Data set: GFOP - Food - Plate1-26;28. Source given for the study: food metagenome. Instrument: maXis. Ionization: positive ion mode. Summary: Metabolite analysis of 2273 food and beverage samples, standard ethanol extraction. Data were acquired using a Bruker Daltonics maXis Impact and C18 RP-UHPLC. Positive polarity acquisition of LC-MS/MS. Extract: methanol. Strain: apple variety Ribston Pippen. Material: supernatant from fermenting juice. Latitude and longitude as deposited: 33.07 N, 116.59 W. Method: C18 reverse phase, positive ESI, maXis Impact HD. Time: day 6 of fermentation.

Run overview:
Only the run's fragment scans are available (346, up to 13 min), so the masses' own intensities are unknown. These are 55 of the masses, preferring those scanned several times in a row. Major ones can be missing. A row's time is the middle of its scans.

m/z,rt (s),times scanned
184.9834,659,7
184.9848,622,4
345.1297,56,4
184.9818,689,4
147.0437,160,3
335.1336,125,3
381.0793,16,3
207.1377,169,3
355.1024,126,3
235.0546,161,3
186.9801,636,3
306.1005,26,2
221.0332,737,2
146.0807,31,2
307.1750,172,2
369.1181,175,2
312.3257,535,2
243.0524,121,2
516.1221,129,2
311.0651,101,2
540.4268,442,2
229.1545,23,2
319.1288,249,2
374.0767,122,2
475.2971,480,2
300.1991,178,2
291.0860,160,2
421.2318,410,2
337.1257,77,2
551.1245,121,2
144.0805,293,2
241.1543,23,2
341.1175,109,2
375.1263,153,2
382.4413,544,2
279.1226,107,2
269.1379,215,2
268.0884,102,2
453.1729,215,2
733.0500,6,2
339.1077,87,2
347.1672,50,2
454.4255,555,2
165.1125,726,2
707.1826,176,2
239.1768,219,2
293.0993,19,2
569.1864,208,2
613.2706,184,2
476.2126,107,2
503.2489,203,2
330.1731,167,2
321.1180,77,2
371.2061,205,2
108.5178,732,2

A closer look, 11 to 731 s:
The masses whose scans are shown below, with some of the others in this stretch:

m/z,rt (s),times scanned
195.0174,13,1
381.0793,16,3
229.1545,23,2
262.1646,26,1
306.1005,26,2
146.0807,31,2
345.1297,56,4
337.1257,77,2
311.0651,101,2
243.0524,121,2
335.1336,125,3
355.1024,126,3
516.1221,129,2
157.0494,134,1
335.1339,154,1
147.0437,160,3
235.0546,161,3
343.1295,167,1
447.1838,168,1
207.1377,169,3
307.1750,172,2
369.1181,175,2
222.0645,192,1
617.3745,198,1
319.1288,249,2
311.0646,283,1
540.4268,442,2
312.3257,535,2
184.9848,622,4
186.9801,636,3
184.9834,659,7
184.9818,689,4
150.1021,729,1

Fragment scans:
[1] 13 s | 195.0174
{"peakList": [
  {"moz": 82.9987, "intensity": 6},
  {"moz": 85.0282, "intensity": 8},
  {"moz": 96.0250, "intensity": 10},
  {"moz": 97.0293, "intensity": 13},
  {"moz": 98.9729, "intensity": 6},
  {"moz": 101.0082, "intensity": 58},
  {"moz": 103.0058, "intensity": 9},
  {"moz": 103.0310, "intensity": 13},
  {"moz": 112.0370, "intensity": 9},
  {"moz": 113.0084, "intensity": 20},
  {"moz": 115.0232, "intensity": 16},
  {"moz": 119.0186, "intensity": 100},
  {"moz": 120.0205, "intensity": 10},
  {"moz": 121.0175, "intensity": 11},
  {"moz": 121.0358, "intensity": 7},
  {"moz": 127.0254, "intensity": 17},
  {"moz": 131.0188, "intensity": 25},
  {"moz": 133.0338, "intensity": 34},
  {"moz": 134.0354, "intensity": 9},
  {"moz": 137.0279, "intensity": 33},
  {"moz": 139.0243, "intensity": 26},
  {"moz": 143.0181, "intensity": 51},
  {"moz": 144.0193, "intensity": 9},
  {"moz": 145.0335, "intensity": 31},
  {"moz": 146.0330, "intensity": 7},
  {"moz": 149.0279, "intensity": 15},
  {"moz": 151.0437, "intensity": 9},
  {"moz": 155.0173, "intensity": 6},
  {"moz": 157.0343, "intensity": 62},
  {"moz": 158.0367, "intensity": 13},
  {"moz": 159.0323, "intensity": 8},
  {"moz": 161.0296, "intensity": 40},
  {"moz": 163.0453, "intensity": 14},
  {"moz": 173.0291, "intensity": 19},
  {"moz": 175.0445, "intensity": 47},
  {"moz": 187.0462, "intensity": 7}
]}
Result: Precursor loses H2S to 161.0296, C2H2O3 to 121.0175. Fragments with one fitting formula: 85.0282 C4H5O2+. No confident formula. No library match.

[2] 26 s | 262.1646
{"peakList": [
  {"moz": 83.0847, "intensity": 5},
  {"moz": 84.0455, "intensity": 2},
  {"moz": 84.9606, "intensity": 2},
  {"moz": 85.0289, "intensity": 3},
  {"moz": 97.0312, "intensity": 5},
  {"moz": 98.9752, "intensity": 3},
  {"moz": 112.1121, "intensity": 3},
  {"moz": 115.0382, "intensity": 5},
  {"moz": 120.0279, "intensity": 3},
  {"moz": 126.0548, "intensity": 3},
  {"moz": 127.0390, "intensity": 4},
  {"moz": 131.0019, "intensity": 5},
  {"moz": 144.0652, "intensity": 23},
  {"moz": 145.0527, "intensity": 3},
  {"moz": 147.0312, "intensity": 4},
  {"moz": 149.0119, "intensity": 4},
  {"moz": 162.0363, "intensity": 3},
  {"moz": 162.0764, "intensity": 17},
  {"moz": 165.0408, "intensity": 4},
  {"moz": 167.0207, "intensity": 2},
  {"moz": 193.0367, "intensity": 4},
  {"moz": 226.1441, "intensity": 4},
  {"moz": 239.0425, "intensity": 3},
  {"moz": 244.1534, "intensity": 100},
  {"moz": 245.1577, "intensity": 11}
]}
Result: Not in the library, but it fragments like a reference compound (CCCC(C)NC(C=O)C(O)C(O)C(O)CO) offset by +12.0000 = +C. So [M+H]+ of C12H23NO5. The formula is firmer than the structure.
Peak assignments: 83.0847: C6H11+; 85.0289: C4H5O2+; 126.0548: C6H8NO2+; 127.0390: C6H7O3+; 144.0652: C6H10NO3+; 162.0764: C6H12NO4+; 226.1441: C12H20NO3+; 244.1534: C12H22NO4+

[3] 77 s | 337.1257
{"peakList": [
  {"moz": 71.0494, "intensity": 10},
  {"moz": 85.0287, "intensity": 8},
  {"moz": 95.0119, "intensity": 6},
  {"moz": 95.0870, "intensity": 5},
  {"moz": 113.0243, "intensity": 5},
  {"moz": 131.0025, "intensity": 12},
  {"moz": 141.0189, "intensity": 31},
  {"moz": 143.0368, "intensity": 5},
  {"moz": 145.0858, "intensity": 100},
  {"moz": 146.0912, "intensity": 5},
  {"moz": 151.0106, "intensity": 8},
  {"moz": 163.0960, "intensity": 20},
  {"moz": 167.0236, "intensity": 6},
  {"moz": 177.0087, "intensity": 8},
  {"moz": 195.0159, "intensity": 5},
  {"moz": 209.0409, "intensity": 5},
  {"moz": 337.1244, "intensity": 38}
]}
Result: Fragments with one fitting formula: 145.0858 C7H13O3+, 95.0119 C5H3O2+, 85.0287 C4H5O2+, 71.0494 C4H7O+. No confident formula. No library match.

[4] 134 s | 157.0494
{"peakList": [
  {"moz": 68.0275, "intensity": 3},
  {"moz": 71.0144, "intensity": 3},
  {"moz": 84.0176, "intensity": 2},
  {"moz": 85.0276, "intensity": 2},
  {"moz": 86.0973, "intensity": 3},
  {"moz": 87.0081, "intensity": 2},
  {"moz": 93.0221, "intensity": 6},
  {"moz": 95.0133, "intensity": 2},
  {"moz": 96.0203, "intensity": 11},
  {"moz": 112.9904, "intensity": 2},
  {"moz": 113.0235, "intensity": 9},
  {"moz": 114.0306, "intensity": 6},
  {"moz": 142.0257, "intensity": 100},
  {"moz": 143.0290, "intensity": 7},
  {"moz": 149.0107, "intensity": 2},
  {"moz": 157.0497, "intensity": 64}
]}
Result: Ion C7H9O4+, likely [M+H]+ of C7H8O4; structure open. (p = 0.98).
Peak assignments: 96.0203: C5H4O2+•; 113.0235: C5H5O3+; 142.0257: C6H6O4+•; 157.0497: precursor
Possible structures for C7H8O4 [M+H]+ (probability): 2,3-dimethoxypyran-4-one, COc1occc(=O)c1OC, p=17%; 5-hydroxy-3-methoxy-2-methylpyran-4-one, COc1c(C)occ(O)c1=O (in silico), p=4%; none of these, p=79%

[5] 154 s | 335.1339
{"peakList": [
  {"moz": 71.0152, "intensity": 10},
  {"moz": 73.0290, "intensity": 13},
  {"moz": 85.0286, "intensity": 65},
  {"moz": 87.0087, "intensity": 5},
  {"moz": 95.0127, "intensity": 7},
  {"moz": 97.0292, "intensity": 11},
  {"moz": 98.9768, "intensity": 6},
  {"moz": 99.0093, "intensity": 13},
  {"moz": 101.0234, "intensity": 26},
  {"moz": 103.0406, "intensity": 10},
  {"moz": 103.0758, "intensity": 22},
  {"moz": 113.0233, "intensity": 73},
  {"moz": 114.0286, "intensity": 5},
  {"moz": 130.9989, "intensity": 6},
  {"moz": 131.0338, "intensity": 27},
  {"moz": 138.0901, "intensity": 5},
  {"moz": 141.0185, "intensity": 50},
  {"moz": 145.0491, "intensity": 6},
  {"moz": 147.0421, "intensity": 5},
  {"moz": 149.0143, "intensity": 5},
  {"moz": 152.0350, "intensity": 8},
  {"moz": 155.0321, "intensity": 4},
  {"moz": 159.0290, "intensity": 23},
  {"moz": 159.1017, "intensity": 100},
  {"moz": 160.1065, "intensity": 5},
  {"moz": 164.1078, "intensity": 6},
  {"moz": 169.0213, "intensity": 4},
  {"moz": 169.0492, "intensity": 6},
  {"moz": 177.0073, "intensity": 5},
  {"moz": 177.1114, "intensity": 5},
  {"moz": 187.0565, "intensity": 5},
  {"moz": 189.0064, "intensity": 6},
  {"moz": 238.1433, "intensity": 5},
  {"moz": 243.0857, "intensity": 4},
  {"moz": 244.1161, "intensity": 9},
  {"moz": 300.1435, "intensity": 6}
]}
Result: Ion formula C14H23O9+; adduct and structure open. (p = 1.00).
Peak assignments: 73.0290: C3H5O2+; 85.0286: C4H5O2+; 95.0127: C5H3O2+; 97.0292: C5H5O2+; 101.0234: C4H5O3+; 103.0758: C5H11O2+; 113.0233: C5H5O3+; 131.0338: C5H7O4+; 141.0185: C6H5O4+; 145.0491: C6H9O4+; 159.0290: C6H7O5+; 159.1017: C8H15O3+; 169.0492: C8H9O4+; 177.1114: C8H17O4+; 243.0857: C11H15O6+

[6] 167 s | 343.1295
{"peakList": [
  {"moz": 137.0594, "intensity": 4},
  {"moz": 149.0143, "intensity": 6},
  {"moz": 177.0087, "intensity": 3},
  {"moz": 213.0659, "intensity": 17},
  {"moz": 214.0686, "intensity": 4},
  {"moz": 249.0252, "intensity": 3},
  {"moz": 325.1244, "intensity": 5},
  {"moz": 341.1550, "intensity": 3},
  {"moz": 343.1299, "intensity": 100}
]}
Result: Ion formula probably C13H24N2NaO5S+. (p = 0.81).
Peak assignments: 137.0594: C8H9O2+; 149.0143: C5H6N2NaS+; 213.0659: C7H14N2NaO2S+; 343.1299: precursor

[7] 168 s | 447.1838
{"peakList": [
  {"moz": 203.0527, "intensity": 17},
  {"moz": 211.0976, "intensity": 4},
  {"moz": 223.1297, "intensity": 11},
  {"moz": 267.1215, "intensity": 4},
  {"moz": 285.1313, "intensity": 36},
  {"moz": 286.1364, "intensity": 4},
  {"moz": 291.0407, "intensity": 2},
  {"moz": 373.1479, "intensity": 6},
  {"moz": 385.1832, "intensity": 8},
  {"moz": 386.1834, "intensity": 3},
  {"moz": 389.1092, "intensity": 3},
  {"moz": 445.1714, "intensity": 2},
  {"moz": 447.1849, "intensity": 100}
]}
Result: Ion C18H32NaO11+, likely [M+Na]+ of C18H32O11; structure open. (p = 0.97).
Peak assignments: 203.0527: C6H12NaO6+; 223.1297: C11H20NaO3+; 285.1313: C12H22NaO6+; 385.1832: C17H30NaO8+; 447.1849: precursor

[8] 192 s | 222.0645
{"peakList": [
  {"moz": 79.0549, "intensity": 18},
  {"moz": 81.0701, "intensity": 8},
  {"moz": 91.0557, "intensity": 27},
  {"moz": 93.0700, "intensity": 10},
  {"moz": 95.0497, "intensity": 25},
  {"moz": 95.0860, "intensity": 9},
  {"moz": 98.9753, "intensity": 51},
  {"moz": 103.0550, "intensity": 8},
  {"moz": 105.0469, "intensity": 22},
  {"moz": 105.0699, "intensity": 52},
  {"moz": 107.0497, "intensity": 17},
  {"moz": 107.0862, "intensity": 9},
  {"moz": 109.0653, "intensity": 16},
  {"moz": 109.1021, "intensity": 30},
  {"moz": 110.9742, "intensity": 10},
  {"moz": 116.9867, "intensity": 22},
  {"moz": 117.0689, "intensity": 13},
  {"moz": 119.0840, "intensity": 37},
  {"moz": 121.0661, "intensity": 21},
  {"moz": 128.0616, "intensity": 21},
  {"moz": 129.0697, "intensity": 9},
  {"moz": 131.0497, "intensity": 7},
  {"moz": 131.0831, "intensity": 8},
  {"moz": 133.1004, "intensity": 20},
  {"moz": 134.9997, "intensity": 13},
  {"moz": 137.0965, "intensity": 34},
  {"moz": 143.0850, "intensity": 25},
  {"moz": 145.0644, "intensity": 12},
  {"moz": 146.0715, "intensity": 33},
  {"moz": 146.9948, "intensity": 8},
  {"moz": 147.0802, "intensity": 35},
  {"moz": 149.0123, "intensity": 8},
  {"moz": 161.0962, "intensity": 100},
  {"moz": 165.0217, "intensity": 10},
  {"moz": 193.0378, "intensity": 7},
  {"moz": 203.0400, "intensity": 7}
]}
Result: Fragments with one fitting formula: 143.0850 C11H11+, 129.0697 C10H9+, 79.0549 C6H7+. No confident formula. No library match.

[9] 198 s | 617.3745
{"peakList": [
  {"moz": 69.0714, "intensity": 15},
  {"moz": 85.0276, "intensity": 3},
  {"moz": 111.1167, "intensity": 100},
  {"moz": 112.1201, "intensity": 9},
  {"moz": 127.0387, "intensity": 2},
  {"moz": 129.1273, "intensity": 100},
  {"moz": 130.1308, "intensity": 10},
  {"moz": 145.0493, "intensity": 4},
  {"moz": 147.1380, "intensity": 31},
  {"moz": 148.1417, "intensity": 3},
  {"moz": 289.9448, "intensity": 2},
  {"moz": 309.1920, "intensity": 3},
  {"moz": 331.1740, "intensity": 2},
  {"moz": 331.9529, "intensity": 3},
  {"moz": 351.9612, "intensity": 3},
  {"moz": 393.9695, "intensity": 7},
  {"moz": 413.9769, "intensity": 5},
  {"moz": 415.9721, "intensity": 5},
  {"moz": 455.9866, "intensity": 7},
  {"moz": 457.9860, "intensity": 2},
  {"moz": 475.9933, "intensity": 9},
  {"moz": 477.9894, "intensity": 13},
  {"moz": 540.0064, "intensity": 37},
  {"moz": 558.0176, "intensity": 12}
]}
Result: Ion formula C28H57O14+; adduct and structure open. (p = 0.95).
Peak assignments: 111.1167: C8H15+; 129.1273: C8H17O+; 145.0493: C6H9O4+; 147.1380: C8H19O2+
Possible structures for C14H28O7 [2M+H]+ (probability): CC(O)CCCC(C)(C)OC1OC(CO)C(O)C(O)C1O (in silico), p=12%; CC(O)CCCCC(C)OC1OC(CO)C(O)C(O)C1O (in silico), p=3%; CC(CCCC(C)(C)O)OC1OC(CO)C(O)C(O)C1O (in silico), p=3%; none of these, p=82%

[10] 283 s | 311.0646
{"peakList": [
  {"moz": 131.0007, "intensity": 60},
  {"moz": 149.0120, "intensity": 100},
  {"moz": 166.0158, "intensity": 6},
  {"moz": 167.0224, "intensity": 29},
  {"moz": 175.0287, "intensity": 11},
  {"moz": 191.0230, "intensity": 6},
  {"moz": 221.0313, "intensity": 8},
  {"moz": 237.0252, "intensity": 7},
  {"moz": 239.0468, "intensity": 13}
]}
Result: Likely metal adduct ion. (p = 0.52)

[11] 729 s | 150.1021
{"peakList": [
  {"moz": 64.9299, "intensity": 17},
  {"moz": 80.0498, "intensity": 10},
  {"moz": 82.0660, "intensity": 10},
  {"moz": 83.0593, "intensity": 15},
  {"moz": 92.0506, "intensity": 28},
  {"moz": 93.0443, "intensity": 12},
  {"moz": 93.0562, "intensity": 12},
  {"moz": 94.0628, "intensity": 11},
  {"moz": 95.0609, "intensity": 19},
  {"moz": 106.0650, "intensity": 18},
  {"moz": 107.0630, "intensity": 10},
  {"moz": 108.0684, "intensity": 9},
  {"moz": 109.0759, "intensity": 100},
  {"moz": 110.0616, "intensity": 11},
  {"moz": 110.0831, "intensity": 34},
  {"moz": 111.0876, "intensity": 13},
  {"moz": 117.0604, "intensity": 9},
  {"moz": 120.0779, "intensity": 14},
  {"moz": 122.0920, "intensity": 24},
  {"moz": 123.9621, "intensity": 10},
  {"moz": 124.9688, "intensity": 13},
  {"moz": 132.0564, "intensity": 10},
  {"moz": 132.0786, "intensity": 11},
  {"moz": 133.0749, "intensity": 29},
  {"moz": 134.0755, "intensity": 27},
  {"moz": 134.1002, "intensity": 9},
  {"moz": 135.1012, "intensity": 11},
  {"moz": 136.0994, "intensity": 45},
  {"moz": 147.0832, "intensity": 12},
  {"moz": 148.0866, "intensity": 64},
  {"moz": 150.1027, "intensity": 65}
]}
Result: Ion formula C8H12N3+; adduct and structure open.

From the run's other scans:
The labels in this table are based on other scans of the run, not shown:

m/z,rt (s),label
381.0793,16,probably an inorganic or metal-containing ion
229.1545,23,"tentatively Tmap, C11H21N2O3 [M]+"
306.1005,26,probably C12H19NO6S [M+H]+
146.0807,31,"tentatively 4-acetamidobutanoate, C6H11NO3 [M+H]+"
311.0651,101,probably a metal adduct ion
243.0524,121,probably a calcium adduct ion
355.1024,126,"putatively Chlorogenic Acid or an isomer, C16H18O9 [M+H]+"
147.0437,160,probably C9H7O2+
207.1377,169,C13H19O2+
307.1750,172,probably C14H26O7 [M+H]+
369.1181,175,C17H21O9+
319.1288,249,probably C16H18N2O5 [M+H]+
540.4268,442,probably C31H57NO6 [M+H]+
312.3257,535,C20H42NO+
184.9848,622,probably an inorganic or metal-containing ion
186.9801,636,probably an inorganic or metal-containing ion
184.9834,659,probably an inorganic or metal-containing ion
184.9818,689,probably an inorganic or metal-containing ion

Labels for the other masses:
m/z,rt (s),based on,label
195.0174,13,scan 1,unknown
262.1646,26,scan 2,probably C12H23NO5 [M+H]+
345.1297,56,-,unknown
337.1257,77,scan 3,unknown
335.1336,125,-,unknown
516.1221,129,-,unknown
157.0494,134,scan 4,probably C7H8O4 [M+H]+
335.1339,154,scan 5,C14H23O9+
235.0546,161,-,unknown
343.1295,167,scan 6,tentatively C13H24N2NaO5S+
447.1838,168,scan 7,probably C18H32O11 [M+Na]+
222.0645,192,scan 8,unknown
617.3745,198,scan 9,C28H57O14+
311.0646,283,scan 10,probably a metal adduct ion
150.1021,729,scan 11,probably C8H12N3+